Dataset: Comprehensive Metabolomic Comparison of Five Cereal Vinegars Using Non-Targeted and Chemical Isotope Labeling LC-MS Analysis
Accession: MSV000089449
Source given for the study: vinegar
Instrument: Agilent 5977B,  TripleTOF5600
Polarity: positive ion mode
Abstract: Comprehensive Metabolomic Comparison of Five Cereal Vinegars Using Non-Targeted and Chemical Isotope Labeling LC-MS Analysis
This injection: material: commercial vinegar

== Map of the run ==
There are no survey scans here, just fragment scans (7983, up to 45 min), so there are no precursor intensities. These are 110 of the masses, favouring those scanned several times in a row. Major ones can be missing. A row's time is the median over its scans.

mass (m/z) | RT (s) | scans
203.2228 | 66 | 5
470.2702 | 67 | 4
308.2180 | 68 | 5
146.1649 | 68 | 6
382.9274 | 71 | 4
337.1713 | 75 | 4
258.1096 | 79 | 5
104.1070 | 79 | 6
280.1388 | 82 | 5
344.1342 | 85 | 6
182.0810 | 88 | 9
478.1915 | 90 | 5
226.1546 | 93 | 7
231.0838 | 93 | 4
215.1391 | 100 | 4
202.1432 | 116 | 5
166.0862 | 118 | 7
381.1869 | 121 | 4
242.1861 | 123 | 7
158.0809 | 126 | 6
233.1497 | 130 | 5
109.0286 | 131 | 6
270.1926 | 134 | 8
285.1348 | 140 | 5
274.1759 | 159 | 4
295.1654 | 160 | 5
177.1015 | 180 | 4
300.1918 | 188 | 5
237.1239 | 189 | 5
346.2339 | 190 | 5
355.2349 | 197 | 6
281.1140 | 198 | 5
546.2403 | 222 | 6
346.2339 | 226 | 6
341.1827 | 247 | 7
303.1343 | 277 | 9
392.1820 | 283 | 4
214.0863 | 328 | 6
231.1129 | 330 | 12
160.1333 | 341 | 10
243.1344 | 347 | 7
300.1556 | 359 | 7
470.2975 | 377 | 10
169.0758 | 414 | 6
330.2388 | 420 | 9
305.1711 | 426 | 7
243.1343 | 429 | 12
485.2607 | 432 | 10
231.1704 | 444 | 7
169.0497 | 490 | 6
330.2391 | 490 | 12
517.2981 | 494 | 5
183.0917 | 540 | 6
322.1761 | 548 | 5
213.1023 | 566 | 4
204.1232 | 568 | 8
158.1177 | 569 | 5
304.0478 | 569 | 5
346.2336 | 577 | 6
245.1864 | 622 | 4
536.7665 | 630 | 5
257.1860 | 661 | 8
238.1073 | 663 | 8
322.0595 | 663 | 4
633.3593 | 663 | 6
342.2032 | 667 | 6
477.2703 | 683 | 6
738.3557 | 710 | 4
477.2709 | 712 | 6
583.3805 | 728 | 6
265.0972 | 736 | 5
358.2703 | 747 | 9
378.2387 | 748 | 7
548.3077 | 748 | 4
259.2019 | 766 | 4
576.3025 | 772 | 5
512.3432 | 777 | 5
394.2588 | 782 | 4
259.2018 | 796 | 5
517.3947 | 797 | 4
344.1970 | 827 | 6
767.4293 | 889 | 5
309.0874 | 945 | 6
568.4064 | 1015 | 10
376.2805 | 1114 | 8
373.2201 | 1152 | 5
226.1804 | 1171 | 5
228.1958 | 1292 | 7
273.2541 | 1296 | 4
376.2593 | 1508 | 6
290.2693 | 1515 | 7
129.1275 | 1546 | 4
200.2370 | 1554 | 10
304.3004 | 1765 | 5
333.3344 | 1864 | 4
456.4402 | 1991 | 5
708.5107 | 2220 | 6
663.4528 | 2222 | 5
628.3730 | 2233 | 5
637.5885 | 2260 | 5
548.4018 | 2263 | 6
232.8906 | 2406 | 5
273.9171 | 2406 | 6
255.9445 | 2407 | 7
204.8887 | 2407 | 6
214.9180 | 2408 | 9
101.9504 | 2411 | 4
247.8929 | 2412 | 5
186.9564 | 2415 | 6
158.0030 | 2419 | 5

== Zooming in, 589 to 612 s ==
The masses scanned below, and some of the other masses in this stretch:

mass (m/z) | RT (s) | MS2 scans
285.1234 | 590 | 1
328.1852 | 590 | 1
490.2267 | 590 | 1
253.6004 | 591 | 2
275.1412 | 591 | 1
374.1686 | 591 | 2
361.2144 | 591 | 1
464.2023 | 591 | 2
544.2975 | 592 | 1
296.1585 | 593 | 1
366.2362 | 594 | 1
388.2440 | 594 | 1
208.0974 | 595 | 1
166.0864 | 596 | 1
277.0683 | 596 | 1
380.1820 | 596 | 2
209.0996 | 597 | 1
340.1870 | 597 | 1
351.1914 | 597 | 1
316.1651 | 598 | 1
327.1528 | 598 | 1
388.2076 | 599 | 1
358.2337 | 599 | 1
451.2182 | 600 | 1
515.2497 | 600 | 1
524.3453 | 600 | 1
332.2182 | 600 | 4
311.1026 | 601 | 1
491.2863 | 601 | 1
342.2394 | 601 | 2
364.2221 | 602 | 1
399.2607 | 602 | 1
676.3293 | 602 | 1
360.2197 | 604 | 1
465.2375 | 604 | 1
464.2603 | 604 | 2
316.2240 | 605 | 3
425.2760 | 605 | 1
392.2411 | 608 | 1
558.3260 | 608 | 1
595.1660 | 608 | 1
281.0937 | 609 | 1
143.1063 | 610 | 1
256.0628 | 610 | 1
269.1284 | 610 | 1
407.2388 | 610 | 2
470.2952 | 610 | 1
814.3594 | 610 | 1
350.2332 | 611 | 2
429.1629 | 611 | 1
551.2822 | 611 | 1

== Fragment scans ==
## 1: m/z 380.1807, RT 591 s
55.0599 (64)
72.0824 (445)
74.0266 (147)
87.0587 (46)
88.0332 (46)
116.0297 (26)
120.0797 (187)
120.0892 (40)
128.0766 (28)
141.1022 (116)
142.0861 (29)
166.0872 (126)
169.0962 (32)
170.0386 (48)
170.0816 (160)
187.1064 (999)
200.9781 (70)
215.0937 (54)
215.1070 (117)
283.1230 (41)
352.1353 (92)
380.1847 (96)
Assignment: The ion is C18H26N3O6+. A better scan would help confirm this.

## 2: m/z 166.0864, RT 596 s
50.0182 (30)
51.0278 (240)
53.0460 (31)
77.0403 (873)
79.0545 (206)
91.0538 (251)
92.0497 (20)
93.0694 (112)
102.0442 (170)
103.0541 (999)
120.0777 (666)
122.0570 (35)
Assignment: Phenylalanine, C9H11NO2, [M+H]+, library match (level 2). SMILES NC(Cc1ccccc1)C(=O)O

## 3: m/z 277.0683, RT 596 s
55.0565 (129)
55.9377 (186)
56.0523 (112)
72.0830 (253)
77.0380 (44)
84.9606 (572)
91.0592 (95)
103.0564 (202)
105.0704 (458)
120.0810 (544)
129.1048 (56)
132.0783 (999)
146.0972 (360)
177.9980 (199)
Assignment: Fragments with one fitting formula: 105.0704 C8H9+.

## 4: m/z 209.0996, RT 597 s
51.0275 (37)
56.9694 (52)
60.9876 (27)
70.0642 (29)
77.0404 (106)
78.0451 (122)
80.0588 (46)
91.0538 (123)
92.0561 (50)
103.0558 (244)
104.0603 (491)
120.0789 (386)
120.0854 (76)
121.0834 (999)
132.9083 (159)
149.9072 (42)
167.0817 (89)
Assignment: The ion is C11H14NO3+. What was isolated is the M+1 isotope of that ion.

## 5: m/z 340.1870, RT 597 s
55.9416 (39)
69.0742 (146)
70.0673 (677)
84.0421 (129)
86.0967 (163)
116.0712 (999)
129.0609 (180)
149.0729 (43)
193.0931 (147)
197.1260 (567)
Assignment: Tentative composition C16H26N3O5+. Another ion of the same compound would help confirm this.

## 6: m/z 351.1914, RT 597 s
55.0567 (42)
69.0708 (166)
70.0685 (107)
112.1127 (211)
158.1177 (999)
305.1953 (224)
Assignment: Likely formula C18H26N2O5 ([M+H]+, ion C18H27N2O5+). Confidence 0.84.

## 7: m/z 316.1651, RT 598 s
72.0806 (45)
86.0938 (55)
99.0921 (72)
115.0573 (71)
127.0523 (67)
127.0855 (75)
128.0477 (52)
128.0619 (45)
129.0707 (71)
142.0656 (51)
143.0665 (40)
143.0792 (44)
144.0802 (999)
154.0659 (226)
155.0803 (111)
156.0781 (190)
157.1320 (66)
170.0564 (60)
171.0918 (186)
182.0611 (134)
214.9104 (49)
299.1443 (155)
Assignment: Assigned product ions: 182.0611 C12H8NO+, 171.0918 C11H11N2+, 154.0659 C11H8N+, 144.0802 C10H10N+. Likely formula C17H21N3O3 ([M+H]+, ion C17H22N3O3+). Confidence 0.93.
Possible structures for C17H21N3O3 [M+H]+ (probability):
0.20 CC(C)C(NC(=O)C1Cc2c([nH]c3ccccc23)CN1)C(=O)O (in silico)
0.04 CC(C)C(NC(=O)N1CCc2c([nH]c3ccccc23)C1)C(=O)O
0.76 something else

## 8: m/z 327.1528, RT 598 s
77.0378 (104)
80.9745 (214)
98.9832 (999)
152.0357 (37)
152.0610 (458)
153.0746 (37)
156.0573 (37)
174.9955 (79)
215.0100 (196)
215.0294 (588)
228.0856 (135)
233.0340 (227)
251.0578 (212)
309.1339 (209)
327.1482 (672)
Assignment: Likely metal adduct ion. Confidence 0.54.

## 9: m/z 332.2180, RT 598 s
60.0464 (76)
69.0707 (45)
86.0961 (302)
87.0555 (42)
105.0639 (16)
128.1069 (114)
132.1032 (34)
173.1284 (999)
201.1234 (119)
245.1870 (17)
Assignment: Likely formula C15H29N3O5 ([M+H]+, ion C15H30N3O5+). Confidence 1.00. Likely class: Carboxylic acids and derivatives.
Possible structures for C15H29N3O5 [M+H]+ (probability):
0.16 Ser-Ile-Ile, CCC(C)C(NC(=O)C(NC(=O)C(N)CO)C(C)CC)C(=O)O
0.10 Ser-Ile-Leu, CCC(C)C(NC(=O)C(N)CO)C(=O)NC(CC(C)C)C(=O)O
0.04 Ser-Leu-Leu, CC(C)CC(NC(=O)C(CC(C)C)NC(=O)C(N)CO)C(=O)O
0.04 Ser-Leu-Ile, CCC(C)C(NC(=O)C(CC(C)C)NC(=O)C(N)CO)C(=O)O
0.66 something else

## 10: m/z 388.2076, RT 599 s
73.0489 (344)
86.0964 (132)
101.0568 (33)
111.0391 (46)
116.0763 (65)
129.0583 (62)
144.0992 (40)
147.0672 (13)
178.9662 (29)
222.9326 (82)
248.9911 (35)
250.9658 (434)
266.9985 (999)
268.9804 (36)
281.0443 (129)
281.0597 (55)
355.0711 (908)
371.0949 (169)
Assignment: Likely siloxane background ion. Confidence 0.95.

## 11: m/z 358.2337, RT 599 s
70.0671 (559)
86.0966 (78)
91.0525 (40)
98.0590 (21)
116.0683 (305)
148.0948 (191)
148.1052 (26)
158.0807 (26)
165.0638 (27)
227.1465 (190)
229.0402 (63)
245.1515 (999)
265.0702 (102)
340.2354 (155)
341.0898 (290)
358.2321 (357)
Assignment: Likely formula C17H31N3O5 ([M+H]+, ion C17H32N3O5+).

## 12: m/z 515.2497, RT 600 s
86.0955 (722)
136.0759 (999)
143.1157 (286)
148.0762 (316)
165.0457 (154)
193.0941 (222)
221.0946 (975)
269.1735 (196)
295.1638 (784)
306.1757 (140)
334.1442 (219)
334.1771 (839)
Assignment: Assigned product ions: 334.1771 C17H24N3O4+, 136.0759 C8H10NO+, 86.0955 C5H12N+. Likely formula C26H34N4O7 ([M+H]+, ion C26H35N4O7+). Confidence 0.79.

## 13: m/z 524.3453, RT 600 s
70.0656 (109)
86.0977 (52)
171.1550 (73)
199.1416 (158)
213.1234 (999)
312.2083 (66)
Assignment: Likely formula C26H45N5O6 ([M+H]+, ion C26H46N5O6+). Confidence 0.70.

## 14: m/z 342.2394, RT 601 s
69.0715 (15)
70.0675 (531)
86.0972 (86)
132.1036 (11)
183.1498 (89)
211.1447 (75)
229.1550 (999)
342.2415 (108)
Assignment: Marker ions: 86.0972 leucine/isoleucine immonium. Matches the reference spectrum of diprotin A. Formula C17H31N3O4, ion [M+H]+, structure CCC(C)C(N)C(=O)N1CCCC1C(=O)NC(C(=O)O)C(C)CC. A positional isomer or stereoisomer could give the same spectrum.

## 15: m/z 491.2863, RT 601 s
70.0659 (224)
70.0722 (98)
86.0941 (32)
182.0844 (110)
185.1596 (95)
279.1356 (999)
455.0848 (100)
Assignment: Peaks explained: 279.1356 C14H19N2O4+, 70.0659 C4H8N+. Likely formula C25H38N4O6 ([M+H]+, ion C25H39N4O6+). Confidence 0.97.
Possible structures for C25H38N4O6 [M+H]+ (probability):
0.05 CCC(C)C(NC(=O)C(N)C(C)C)C(=O)N1CCCC1C(=O)NC(Cc1ccc(O)cc1)C(=O)O (in silico)
0.03 CC(C)CC(N)C(=O)NC(C(=O)N1CCCC1C(=O)NC(Cc1ccc(O)cc1)C(=O)O)C(C)C (in silico)
0.03 CCC(C)C(N)C(=O)NC(C(=O)N1CCCC1C(=O)NC(Cc1ccc(O)cc1)C(=O)O)C(C)C (in silico)
0.03 CC(C)CC(NC(=O)C(N)C(C)C)C(=O)N1CCCC1C(=O)NC(Cc1ccc(O)cc1)C(=O)O (in silico)
0.86 something else

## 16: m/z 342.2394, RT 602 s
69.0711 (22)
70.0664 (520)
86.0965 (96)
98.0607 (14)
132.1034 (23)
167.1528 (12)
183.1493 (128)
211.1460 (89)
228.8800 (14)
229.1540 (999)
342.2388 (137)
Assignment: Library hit: diprotin A; C17H31N3O4; [M+H]+; CCC(C)C(N)C(=O)N1CCCC1C(=O)NC(C(=O)O)C(C)CC. A positional isomer or stereoisomer could give the same spectrum.

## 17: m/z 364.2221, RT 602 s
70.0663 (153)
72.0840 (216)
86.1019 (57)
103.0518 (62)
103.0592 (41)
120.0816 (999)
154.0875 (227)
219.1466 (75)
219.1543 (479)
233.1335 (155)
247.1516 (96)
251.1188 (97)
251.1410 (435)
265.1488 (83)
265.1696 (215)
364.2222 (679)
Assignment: diprotin A, CCC(C)C(N)C(=O)N1CCCC1C(=O)NC(C(=O)O)C(C)CC or a close isomer (C17H31N3O4, [M+Na]+). Another ion of the same compound would help confirm this. Confidence 0.91.

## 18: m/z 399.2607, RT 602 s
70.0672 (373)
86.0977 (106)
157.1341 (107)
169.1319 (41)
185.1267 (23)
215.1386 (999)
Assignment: Likely formula C19H34N4O5 ([M+H]+, ion C19H35N4O5+). Confidence 1.00.
Possible structures for C19H34N4O5 [M+H]+ (probability):
0.13 CCC(C)C(NC(=O)C(C)N)C(=O)N1CCCC1C(=O)NC(C(=O)O)C(C)C (in silico)
0.87 something else

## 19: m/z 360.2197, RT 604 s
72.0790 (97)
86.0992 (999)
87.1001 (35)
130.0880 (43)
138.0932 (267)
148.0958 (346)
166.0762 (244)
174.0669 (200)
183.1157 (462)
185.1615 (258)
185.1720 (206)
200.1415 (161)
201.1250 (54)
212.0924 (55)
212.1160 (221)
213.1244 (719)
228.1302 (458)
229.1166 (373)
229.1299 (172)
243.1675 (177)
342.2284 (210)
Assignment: Tentative composition C21H30NO4+. A better scan would help confirm this. Much of the strong signal is not assigned to this ion.

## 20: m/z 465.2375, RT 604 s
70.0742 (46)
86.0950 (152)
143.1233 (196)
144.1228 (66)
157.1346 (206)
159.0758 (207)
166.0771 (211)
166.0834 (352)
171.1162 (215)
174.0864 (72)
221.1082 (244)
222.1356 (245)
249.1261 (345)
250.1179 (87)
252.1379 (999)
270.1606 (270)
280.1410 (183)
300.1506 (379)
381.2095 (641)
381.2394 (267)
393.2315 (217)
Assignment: Fragments with one fitting formula: 174.0864 C6H12N3O3+, 157.1346 C8H17N2O+.

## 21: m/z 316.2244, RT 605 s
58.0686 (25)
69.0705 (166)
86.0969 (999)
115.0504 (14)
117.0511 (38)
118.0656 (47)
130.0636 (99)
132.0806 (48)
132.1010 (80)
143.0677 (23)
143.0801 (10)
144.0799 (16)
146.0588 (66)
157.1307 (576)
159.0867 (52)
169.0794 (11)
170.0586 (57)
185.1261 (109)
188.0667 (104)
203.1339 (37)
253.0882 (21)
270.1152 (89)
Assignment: Likely formula C15H29N3O4 ([M+H]+, ion C15H30N3O4+). Confidence 0.95.
Possible structures for C15H29N3O4 [M+H]+ (probability):
0.13 Leu-Ala-Leu, CC(C)CC(N)C(=O)NC(C)C(=O)NC(CC(C)C)C(=O)O
0.87 something else

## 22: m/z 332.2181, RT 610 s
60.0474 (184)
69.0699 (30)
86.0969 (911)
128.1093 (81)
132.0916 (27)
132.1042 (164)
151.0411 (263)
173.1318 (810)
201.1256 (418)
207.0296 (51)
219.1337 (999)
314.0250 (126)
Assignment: Assigned product ions: 219.1337 C9H19N2O4+, 86.0969 C5H12N+. Likely formula C15H29N3O5 ([M+H]+, ion C15H30N3O5+). Confidence 0.98.
Possible structures for C15H29N3O5 [M+H]+ (probability):
0.11 Ile-Ser-Ile, CCC(C)C(N)C(=O)NC(CO)C(=O)NC(C(=O)O)C(C)CC
0.06 Leu-Ser-Leu, CC(C)CC(N)C(=O)NC(CO)C(=O)NC(CC(C)C)C(=O)O
0.04 Ile-Ser-Leu, CCC(C)C(N)C(=O)NC(CO)C(=O)NC(CC(C)C)C(=O)O
0.04 Leu-Ser-Ile, CCC(C)C(NC(=O)C(CO)NC(=O)C(N)CC(C)C)C(=O)O
0.75 something else

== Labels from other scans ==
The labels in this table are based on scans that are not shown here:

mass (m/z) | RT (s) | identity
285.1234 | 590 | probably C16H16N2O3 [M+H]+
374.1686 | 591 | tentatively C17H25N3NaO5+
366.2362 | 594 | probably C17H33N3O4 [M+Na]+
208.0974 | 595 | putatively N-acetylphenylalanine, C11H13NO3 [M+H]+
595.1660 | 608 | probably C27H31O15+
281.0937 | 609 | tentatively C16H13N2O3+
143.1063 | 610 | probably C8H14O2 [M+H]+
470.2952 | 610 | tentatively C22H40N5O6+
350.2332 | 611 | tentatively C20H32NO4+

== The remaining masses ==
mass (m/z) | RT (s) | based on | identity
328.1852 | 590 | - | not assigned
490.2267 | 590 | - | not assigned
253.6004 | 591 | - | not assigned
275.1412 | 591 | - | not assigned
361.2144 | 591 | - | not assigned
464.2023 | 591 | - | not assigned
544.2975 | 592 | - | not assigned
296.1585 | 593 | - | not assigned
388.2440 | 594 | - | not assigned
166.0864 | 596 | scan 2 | putatively Phenylalanine, C9H11NO2 [M+H]+
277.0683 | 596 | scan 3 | not assigned
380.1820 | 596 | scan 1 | probably C18H26N3O6+
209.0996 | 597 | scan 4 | perhaps an isotope peak of C11H14NO3+
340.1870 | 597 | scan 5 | tentatively C16H26N3O5+
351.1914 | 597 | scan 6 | probably C18H26N2O5 [M+H]+
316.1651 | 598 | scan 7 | probably C17H21N3O3 [M+H]+
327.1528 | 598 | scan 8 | probably a metal adduct ion
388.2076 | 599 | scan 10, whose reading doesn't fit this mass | not assigned
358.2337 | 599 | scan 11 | probably C17H31N3O5 [M+H]+
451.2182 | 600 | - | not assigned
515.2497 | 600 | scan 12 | probably C26H34N4O7 [M+H]+
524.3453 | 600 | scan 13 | probably C26H45N5O6 [M+H]+
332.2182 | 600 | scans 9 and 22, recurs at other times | probably C15H29N3O5 [M+H]+ (perhaps background, or a peak's tail)
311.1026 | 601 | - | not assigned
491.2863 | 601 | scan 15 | probably C25H38N4O6 [M+H]+
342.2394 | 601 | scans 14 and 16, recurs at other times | putatively diprotin A or an isomer, C17H31N3O4 [M+H]+ (perhaps background, or a peak's tail)
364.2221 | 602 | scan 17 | likely diprotin A or an isomer, C17H31N3O4 [M+Na]+
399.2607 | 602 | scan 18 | probably C19H34N4O5 [M+H]+
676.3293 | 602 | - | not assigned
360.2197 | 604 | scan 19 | tentatively C21H30NO4+ (the spectrum may be mixed)
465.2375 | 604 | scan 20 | not assigned
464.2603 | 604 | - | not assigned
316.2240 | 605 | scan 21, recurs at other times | probably C15H29N3O4 [M+H]+ (perhaps background, or a peak's tail)
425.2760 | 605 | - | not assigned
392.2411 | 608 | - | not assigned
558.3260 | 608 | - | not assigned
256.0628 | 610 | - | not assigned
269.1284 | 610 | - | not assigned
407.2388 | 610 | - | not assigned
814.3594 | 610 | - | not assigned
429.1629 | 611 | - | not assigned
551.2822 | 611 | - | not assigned